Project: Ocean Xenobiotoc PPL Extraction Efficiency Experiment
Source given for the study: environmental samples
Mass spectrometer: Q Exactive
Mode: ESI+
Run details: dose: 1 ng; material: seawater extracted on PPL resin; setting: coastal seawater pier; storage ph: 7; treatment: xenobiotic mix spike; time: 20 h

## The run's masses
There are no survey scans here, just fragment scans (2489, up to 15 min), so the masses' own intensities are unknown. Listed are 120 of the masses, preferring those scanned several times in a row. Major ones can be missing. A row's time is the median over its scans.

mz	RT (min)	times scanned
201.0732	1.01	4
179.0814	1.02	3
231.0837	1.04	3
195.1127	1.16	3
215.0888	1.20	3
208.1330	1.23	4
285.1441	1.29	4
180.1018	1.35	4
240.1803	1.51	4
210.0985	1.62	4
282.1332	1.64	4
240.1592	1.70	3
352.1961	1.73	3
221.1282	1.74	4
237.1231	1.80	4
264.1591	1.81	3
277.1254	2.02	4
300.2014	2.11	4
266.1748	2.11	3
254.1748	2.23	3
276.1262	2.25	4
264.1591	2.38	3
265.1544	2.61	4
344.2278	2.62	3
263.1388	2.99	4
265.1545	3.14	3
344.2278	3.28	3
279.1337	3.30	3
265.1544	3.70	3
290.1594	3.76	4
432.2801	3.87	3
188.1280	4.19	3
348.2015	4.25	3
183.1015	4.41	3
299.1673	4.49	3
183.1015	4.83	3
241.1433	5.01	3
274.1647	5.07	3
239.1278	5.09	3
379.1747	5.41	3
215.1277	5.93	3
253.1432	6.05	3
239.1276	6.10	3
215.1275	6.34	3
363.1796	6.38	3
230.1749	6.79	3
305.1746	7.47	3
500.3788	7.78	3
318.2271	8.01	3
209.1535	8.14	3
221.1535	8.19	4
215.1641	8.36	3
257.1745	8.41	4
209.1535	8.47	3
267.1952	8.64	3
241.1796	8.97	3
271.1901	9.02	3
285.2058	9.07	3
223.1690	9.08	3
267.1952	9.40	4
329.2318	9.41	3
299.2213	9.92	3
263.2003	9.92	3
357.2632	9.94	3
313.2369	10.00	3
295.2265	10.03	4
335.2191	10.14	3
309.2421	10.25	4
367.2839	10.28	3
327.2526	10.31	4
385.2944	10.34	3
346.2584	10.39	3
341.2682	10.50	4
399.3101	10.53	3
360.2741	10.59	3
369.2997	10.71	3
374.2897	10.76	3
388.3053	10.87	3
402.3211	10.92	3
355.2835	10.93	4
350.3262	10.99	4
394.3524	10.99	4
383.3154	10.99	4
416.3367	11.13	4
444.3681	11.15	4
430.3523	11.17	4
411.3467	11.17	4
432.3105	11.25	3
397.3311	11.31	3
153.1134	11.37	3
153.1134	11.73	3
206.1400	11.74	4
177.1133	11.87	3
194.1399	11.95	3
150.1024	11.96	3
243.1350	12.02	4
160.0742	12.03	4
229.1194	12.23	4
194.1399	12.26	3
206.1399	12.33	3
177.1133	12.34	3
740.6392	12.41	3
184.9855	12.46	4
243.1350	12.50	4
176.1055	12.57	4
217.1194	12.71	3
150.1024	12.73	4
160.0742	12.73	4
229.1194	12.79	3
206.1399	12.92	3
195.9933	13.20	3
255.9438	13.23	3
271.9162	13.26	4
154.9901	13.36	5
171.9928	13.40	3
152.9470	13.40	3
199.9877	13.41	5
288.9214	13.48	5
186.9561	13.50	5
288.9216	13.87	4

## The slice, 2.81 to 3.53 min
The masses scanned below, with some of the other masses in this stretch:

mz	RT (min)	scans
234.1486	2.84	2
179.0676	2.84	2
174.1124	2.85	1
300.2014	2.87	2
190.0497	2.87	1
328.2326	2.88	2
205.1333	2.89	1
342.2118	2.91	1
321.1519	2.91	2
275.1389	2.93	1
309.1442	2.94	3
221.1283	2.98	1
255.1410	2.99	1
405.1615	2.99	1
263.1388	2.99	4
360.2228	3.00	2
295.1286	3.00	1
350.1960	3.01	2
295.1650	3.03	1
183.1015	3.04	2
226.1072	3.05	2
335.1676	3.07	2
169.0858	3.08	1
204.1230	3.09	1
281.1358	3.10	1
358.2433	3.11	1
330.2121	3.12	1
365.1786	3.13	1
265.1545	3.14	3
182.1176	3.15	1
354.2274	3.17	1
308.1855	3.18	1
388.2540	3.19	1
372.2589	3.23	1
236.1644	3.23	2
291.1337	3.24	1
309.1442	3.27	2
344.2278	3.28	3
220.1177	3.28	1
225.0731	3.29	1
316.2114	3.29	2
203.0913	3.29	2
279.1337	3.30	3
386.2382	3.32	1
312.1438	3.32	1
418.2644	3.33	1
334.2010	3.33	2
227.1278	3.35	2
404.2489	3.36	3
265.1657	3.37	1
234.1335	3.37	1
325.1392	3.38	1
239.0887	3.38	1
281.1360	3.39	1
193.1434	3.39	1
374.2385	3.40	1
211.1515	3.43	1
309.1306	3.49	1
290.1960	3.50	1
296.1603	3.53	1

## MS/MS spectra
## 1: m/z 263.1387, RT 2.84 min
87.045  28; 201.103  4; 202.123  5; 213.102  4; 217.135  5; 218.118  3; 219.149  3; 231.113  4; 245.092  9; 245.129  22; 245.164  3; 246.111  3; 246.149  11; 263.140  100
Composition C14H19N2O3+; not identified further.
Peaks: 87.045 = C4H7O2+; 201.103 = C12H13N2O+ loss of C2H6O2; 202.123 = C13H16NO+ loss of CH3NO2; 213.102 = C13H13N2O+; 218.118 = C13H16NO2+ loss of CH3NO; 219.149 = C13H19N2O+ loss of CO2; 231.113 = C13H15N2O2+ loss of CH4O; 245.129 = C14H17N2O2+ loss of H2O; 263.140 = C14H19N2O3+ (precursor)

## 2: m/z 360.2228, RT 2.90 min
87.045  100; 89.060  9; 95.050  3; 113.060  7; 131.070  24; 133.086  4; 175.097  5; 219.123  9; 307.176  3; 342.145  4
Composition C14H34NO9+; not identified further. This ion alone may not settle the call.
Peaks: 87.045 = C4H7O2+; 89.060 = C4H9O2+; 113.060 = C6H9O2+; 131.070 = C6H11O3+; 175.097 = C8H15O4+

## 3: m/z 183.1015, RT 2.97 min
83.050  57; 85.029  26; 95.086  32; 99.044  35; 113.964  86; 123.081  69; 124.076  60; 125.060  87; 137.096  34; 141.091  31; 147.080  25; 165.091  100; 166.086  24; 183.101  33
Ion C10H15O3+, likely [M+H]+ of C10H14O3; structure open.
Peaks: 83.050 = C5H7O+; 85.029 = C4H5O2+ loss of C6H10O; 95.086 = C7H11+ loss of C3H4O3; 99.044 = C5H7O2+ loss of C5H8O; 125.060 = C7H9O2+ loss of C3H6O; 137.096 = C9H13O+ loss of CH2O2; 141.091 = C8H13O2+ loss of C2H2O; 147.080 = C10H11O+ loss of 2 H2O; 165.091 = C10H13O2+ loss of H2O; 183.101 = C10H15O3+ (precursor)

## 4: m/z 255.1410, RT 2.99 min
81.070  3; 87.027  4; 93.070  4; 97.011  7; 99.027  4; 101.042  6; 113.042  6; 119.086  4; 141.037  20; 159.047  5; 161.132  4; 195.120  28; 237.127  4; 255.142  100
Composition C14H23O2S+; not identified further.
Peaks: 81.070 = C6H9+; 87.027 = C4H7S+; 93.070 = C7H9+; 97.011 = C5H5S+; 99.027 = C5H7S+; 101.042 = C5H9S+; 113.042 = C6H9S+; 119.086 = C9H11+; 141.037 = C7H9OS+; 159.047 = C7H11O2S+ loss of C7H12; 161.132 = C12H17+ loss of C2H6O2S; 195.120 = C12H19S+ loss of C2H4O2; 255.142 = C14H23O2S+ (precursor)

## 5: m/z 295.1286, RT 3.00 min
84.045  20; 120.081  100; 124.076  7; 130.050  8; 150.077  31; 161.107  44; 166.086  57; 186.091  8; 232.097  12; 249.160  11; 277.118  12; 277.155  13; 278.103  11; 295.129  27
Level 3: C14H18N2O5 | [M+H]+ | Glutamylphenylalanine or isomer | NC(CCC(=O)NC(Cc1ccccc1)C(=O)O)C(=O)O. Compound class: Organic acids and derivatives > Carboxylic acids and derivatives.
Peaks: 84.045 = C4H6NO+; 120.081 = C8H10N+; 130.050 = C5H8NO3+; 166.086 = C9H12NO2+; 186.091 = C12H12NO+; 232.097 = C13H14NO3+ loss of CH5NO2; 278.103 = C14H16NO5+ loss of NH3; 295.129 = C14H19N2O5+ (precursor)

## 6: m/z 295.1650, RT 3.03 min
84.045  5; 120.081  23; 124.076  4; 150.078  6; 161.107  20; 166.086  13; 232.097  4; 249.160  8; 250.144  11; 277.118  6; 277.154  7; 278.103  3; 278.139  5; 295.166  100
Composition C15H23N2O4+; not identified further.
Peaks: 84.045 = C4H6NO+; 120.081 = C8H10N+; 124.076 = C7H10NO+; 161.107 = C10H13N2+; 166.086 = C9H12NO2+; 232.097 = C13H14NO3+; 249.160 = C14H21N2O2+ loss of CH2O2; 250.144 = C14H20NO3+ loss of CH3NO; 277.154 = C15H21N2O3+ loss of H2O; 278.139 = C15H20NO4+ loss of NH3; 295.166 = C15H23N2O4+ (precursor)

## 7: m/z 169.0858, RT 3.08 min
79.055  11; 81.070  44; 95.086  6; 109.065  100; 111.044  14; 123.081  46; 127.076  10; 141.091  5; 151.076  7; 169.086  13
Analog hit: 3-hydroxy-4,6-nonadienoic acid | CCC=CC=CC(O)CC(=O)O | [M+H-H2O]+ | delta +15.9949 | +O. 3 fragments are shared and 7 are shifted. That gives C9H13O3+. Treat the relationship as a lead only.
Peaks: 79.055 = C6H7+ loss of C3H6O3; 81.070 = C6H9+ loss of C3H4O3; 109.065 = C7H9O+ loss of C2H4O2; 111.044 = C6H7O2+ loss of C3H6O; 127.076 = C7H11O2+ loss of C2H2O; 151.076 = C9H11O2+ loss of H2O; 169.086 = C9H13O3+ (precursor)

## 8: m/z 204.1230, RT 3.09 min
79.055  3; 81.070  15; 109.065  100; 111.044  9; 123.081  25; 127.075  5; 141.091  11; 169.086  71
Composition C9H18NO4+; not identified further. Likely class: Lactones.
Peaks: 81.070 = C6H9+; 109.065 = C7H9O+; 111.044 = C6H7O2+; 127.075 = C7H11O2+ loss of C2H7NO2; 141.091 = C8H13O2+ loss of CH5NO2; 169.086 = C9H13O3+ loss of H2O + NH3

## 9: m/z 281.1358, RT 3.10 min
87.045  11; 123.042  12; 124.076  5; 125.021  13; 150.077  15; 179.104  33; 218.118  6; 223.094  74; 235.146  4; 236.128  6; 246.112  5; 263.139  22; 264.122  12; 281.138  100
Ion C13H22NaO5+, likely [M+Na]+ of C13H22O5; structure open. A better scan would help confirm this.
Peaks: 87.045 = C4H7O2+; 123.042 = C5H8NaO2+; 125.021 = C4H6NaO3+; 179.104 = C9H16NaO2+; 223.094 = C10H16NaO4+ loss of C3H6O; 281.138 = C13H22NaO5+ (precursor)

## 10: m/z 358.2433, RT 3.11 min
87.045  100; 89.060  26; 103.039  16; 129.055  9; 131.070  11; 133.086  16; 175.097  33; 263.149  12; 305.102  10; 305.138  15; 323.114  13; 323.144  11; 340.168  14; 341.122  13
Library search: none. No confident formula. Fragments with one fitting formula: 131.070 C6H11O3+, 129.055 C6H9O3+, 103.039 C4H7O3+, 89.060 C4H9O2+, 87.045 C4H7O2+.

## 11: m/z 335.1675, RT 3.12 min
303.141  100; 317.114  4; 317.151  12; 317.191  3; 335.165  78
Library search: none. Tentative formulas, best first: C19H27O3S+ 0.21. Losses from the precursor: CH4O to 303.141.

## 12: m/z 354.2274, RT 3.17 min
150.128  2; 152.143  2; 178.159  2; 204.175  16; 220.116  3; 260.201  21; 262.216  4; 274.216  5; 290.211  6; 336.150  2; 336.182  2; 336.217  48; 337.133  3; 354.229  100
Ion C19H32NO5+, likely [M+H]+ of C19H31NO5; structure open.
Peaks: 150.128 = C10H16N+; 152.143 = C10H18N+; 204.175 = C14H22N+; 260.201 = C17H26NO+ loss of C2H6O4; 274.216 = C18H28NO+ loss of CH4O4; 290.211 = C18H28NO2+ loss of CH2O2 + H2O; 336.217 = C19H30NO4+ loss of H2O; 354.229 = C19H32NO5+ (precursor)

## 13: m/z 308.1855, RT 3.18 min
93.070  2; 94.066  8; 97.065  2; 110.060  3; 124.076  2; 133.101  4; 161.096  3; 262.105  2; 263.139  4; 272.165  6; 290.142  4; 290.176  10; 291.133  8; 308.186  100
Composition C17H26NO4+; not identified further.
Peaks: 93.070 = C7H9+; 94.066 = C6H8N+; 97.065 = C6H9O+; 110.060 = C6H8NO+; 124.076 = C7H10NO+; 161.096 = C11H13O+; 272.165 = C17H22NO2+ loss of 2 H2O; 290.176 = C17H24NO3+ loss of H2O; 308.186 = C17H26NO4+ (precursor)

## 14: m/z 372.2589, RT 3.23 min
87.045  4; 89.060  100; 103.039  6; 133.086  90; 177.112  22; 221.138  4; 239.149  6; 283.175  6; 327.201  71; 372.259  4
Ion C16H38NO8+, likely [M+NH4]+ of C16H34O8; structure open.
Peaks: 87.045 = C4H7O2+; 89.060 = C4H9O2+; 103.039 = C4H7O3+; 177.112 = C8H17O4+; 239.149 = C10H23O6+; 283.175 = C12H27O7+ loss of C4H11NO; 327.201 = C14H31O8+ loss of C2H7N; 372.259 = C16H38NO8+ (precursor)
Structure candidates for C16H34O8 [M+NH4]+, most likely first: CCOCCOCCOCCOCCOCCOCCOCCO, p=20%; none of these, p=80%

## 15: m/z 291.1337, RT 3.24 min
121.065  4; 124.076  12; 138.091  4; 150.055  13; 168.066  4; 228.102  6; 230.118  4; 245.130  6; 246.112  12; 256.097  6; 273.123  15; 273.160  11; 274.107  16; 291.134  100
Composition C15H19N2O4+; not identified further.
Peaks: 121.065 = C8H9O+; 124.076 = C7H10NO+; 138.091 = C8H12NO+; 150.055 = C8H8NO2+; 168.066 = C8H10NO3+; 228.102 = C14H14NO2+ loss of CH5NO2; 230.118 = C14H16NO2+ loss of CH3NO2; 245.130 = C14H17N2O2+ loss of CH2O2; 246.112 = C14H16NO3+ loss of CH3NO; 256.097 = C15H14NO3+ loss of H2O + NH3; 273.123 = C15H17N2O3+ loss of H2O; 274.107 = C15H16NO4+ loss of NH3; 291.134 = C15H19N2O4+ (precursor)

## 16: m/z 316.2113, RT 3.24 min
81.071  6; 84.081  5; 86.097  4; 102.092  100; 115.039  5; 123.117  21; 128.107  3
Ion C16H30NO5+, likely [M+H]+ of C16H29NO5; structure open. Likely class: Fatty Acyls.
Peaks: 81.071 = C6H9+; 84.081 = C5H10N+; 102.092 = C5H12NO+; 115.039 = C5H7O3+; 123.117 = C9H15+
Structure candidates for C16H29NO5 [M+H]+, most likely first: COC(=O)CCC(=O)OCCN1C(C)(C)CC(O)CC1(C)C, p=11%; CC1(C)CC(OC(=O)CCCC(=O)O)CC(C)(C)N1CCO (in silico), p=3%; COC(=O)CCC(=O)OC1CC(C)(C)N(CCO)C(C)(C)C1 (in silico), p=3%; none of these, p=83%

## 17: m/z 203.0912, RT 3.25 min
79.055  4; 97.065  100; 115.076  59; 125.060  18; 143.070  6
Composition C9H15O5+; not identified further.
Peaks: 97.065 = C6H9O+; 115.076 = C6H11O2+ loss of C3H4O3; 125.060 = C7H9O2+ loss of C2H6O3; 143.070 = C7H11O3+ loss of C2H4O2

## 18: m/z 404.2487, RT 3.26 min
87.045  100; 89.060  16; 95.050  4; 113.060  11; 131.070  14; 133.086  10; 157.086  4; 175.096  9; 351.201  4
Composition C16H38NO10+; not identified further. This ion alone may not settle the call.
Peaks: 87.045 = C4H7O2+; 89.060 = C4H9O2+; 113.060 = C6H9O2+; 131.070 = C6H11O3+; 175.096 = C8H15O4+

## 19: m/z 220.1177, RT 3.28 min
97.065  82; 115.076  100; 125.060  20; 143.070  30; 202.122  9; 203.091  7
Ion C9H18NO5+, likely [M+NH4]+ of C9H14O5; structure open.
Peaks: 97.065 = C6H9O+; 115.076 = C6H11O2+; 125.060 = C7H9O2+; 143.070 = C7H11O3+ loss of C2H7NO2; 203.091 = C9H15O5+ loss of NH3

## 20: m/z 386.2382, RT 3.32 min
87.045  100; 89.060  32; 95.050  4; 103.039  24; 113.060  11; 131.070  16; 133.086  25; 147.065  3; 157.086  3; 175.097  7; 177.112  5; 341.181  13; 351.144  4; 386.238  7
Ion C16H36NO9+, likely [M+NH4]+ of C16H32O9; structure open.
Peaks: 87.045 = C4H7O2+; 89.060 = C4H9O2+; 103.039 = C4H7O3+; 113.060 = C6H9O2+; 131.070 = C6H11O3+; 175.097 = C8H15O4+; 177.112 = C8H17O4+; 341.181 = C14H29O9+ loss of C2H7N; 386.238 = C16H36NO9+ (precursor)
Structure candidates for C16H32O9 [M+NH4]+, most likely first: CCOC(=O)COCCOCCOCCOCCOCCOCCO, p=12%; none of these, p=88%

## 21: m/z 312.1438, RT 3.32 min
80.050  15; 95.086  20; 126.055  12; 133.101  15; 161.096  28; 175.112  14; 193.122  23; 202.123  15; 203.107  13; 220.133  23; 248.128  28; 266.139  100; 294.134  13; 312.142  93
[M+H]+ of 3-Pyrrolidineacetic acid, 2-carboxy-4-[(1Z,3E,5R)-5-carboxy-1-methyl-1,3-hexadien-1-yl]-, (2S,3S,4S)- (C15H21NO6); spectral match. CC(=CC=CC(C)C(=O)O)C1CNC(C(=O)O)C1CC(=O)O A positional isomer or stereoisomer could give the same spectrum. (Organic acids and derivatives / Carboxylic acids and derivatives).
Peaks: 80.050 = C5H6N+; 95.086 = C7H11+; 126.055 = C6H8NO2+; 161.096 = C11H13O+; 175.112 = C12H15O+; 193.122 = C12H17O2+; 202.123 = C13H16NO+; 203.107 = C13H15O2+; 220.133 = C13H18NO2+ loss of C2H4O4; 248.128 = C14H18NO3+ loss of CH2O2 + H2O; 266.139 = C14H20NO4+ loss of CH2O2; 294.134 = C15H20NO5+ loss of H2O; 312.142 = C15H22NO6+ (precursor)

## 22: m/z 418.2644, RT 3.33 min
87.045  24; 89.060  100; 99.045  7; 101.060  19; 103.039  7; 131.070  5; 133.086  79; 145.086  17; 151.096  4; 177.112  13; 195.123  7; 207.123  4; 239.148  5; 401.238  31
Ion C17H40NO10+, likely [M+NH4]+ of C17H36O10; structure open. Likely class: Glycerolipids.
Peaks: 87.045 = C4H7O2+; 89.060 = C4H9O2+; 99.045 = C5H7O2+; 101.060 = C5H9O2+; 103.039 = C4H7O3+; 131.070 = C6H11O3+; 145.086 = C7H13O3+; 151.096 = C6H15O4+; 177.112 = C8H17O4+; 195.123 = C8H19O5+; 207.123 = C9H19O5+; 401.238 = C17H37O10+ loss of NH3
Structure candidates for C17H36O10 [M+NH4]+, most likely first: OCCOCCOCCOCCOCCOCC(O)COCCOCCO (in silico), p=8%; OCCOCCOCCOCCOCC(O)COCCOCCOCCO (in silico), p=7%; none of these, p=85%

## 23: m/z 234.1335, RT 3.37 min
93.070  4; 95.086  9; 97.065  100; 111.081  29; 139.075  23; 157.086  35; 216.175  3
Ion C10H20NO5+, likely [M+NH4]+ of C10H16O5; structure open. Likely class: Lactones.
Peaks: 95.086 = C7H11+; 97.065 = C6H9O+; 111.081 = C7H11O+; 139.075 = C8H11O2+; 157.086 = C8H13O3+ loss of C2H7NO2

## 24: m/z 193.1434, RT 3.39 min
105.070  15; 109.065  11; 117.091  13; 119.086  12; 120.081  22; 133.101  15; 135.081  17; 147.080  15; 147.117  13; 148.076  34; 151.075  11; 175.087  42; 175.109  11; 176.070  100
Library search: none. No confident formula. Fragments with one fitting formula: 120.081 C8H10N+, 117.091 C6H13O2+.

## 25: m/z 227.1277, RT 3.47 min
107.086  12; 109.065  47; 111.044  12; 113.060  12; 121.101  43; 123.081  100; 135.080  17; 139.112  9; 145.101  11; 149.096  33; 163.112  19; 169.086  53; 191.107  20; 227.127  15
Composition C12H19O4+; not identified further.
Peaks: 107.086 = C8H11+; 109.065 = C7H9O+; 111.044 = C6H7O2+; 113.060 = C6H9O2+; 135.080 = C9H11O+ loss of C3H8O3; 139.112 = C9H15O+ loss of C3H4O3; 145.101 = C11H13+; 149.096 = C10H13O+ loss of C2H6O3; 163.112 = C11H15O+ loss of CH2O2 + H2O; 169.086 = C9H13O3+ loss of C3H6O; 191.107 = C12H15O2+ loss of 2 H2O; 227.127 = C12H19O4+ (precursor)

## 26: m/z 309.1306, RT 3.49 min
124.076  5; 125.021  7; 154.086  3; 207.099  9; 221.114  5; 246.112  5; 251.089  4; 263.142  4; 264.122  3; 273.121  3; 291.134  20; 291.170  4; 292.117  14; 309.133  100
Composition C14H22NaO6+; not identified further. This ion alone may not settle the call.

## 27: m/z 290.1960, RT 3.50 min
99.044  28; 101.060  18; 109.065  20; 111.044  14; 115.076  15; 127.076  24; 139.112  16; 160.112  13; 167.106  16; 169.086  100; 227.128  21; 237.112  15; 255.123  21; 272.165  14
Tentative composition C14H28NO5+.
Peaks: 99.044 = C5H7O2+; 101.060 = C5H9O2+; 109.065 = C7H9O+; 111.044 = C6H7O2+; 115.076 = C6H11O2+; 127.076 = C7H11O2+; 139.112 = C9H15O+; 160.112 = C11H14N+; 227.128 = C12H19O4+

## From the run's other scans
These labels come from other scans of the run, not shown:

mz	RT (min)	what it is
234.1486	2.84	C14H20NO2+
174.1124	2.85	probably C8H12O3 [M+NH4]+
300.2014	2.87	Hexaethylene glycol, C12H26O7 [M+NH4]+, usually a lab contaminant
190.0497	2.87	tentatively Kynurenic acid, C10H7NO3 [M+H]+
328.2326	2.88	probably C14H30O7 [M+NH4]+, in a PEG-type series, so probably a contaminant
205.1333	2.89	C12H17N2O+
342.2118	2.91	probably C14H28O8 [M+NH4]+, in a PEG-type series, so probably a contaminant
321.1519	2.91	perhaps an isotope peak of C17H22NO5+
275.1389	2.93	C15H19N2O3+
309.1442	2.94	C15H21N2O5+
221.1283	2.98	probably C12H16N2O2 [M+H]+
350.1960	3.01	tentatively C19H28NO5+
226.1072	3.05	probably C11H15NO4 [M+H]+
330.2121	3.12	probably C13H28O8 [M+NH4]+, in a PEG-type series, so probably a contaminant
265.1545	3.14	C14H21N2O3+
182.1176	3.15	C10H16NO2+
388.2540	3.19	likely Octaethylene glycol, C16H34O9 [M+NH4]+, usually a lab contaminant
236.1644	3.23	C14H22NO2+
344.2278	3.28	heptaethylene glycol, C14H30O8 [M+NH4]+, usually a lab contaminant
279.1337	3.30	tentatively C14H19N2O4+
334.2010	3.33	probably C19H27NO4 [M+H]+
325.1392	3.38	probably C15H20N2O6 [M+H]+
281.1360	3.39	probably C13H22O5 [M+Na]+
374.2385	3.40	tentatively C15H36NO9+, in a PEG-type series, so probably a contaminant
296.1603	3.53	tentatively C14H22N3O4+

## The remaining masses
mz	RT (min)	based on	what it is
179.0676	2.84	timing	probably [M+Na]+ of the molecule that gives 174.1124 (C8H12O3)
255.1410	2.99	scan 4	C14H23O2S+
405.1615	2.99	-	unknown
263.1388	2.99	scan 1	C14H19N2O3+
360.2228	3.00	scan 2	probably C14H34NO9+, in a PEG-type series, so probably a contaminant
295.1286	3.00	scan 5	tentatively Glutamylphenylalanine or an isomer, C14H18N2O5 [M+H]+
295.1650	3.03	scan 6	C15H23N2O4+
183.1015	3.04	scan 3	probably C10H14O3 [M+H]+
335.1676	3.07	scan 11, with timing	probably [M+Na]+ of the molecule that gives 330.2121 (C13H28O8), in a PEG-type series, so probably a contaminant
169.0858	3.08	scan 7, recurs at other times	C9H13O3+ (perhaps background, or a peak's tail)
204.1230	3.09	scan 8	C9H18NO4+
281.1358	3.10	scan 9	probably C13H22O5 [M+Na]+
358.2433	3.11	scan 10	unknown
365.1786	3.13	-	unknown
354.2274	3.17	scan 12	probably C19H31NO5 [M+H]+
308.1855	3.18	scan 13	C17H26NO4+
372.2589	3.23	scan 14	probably C16H34O8 [M+NH4]+, in a PEG-type series, so probably a contaminant
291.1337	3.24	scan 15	C15H19N2O4+
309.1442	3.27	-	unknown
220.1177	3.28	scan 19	probably C9H14O5 [M+NH4]+
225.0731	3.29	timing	probably [M+Na]+ of the molecule that gives 220.1177 (C9H14O5)
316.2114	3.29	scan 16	probably C16H29NO5 [M+H]+
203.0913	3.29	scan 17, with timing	probably [M+H]+ of the molecule that gives 220.1177 (C9H14O5)
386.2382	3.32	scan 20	probably C16H32O9 [M+NH4]+, in a PEG-type series, so probably a contaminant
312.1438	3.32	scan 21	putatively 3-Pyrrolidineacetic acid, 2-carboxy-4-[(1Z,3E,5R)-5-carboxy-1-methyl-1,3-hexadien-1-yl]-, (2S,3S,4S)-, C15H21NO6 [M+H]+
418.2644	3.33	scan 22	probably C17H36O10 [M+NH4]+, in a PEG-type series, so probably a contaminant
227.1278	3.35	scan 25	C12H19O4+
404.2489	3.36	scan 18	probably C16H38NO10+, in a PEG-type series, so probably a contaminant
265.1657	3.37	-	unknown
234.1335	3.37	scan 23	probably C10H16O5 [M+NH4]+
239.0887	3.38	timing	probably [M+Na]+ of the molecule that gives 234.1335 (C10H16O5)
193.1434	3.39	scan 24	unknown
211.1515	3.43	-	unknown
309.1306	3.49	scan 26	probably C14H22NaO6+
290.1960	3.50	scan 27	tentatively C14H28NO5+

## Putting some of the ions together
- At 2.85 min, 2 masses probably come from one molecule, C8H12O3: 174.1124 [M+NH4]+ and 179.0676 [M+Na]+.
- At 3.12 min, 2 masses probably come from one molecule, C13H28O8, in a PEG-type series, so probably a contaminant: 330.2121 [M+NH4]+ and 335.1676 [M+Na]+.
- At 3.28 min, 3 masses probably come from one molecule, C9H14O5: 220.1177 [M+NH4]+, 203.0913 [M+H]+ and 225.0731 [M+Na]+.
- At 3.37 min, 2 masses probably come from one molecule, C10H16O5: 234.1335 [M+NH4]+ and 239.0887 [M+Na]+.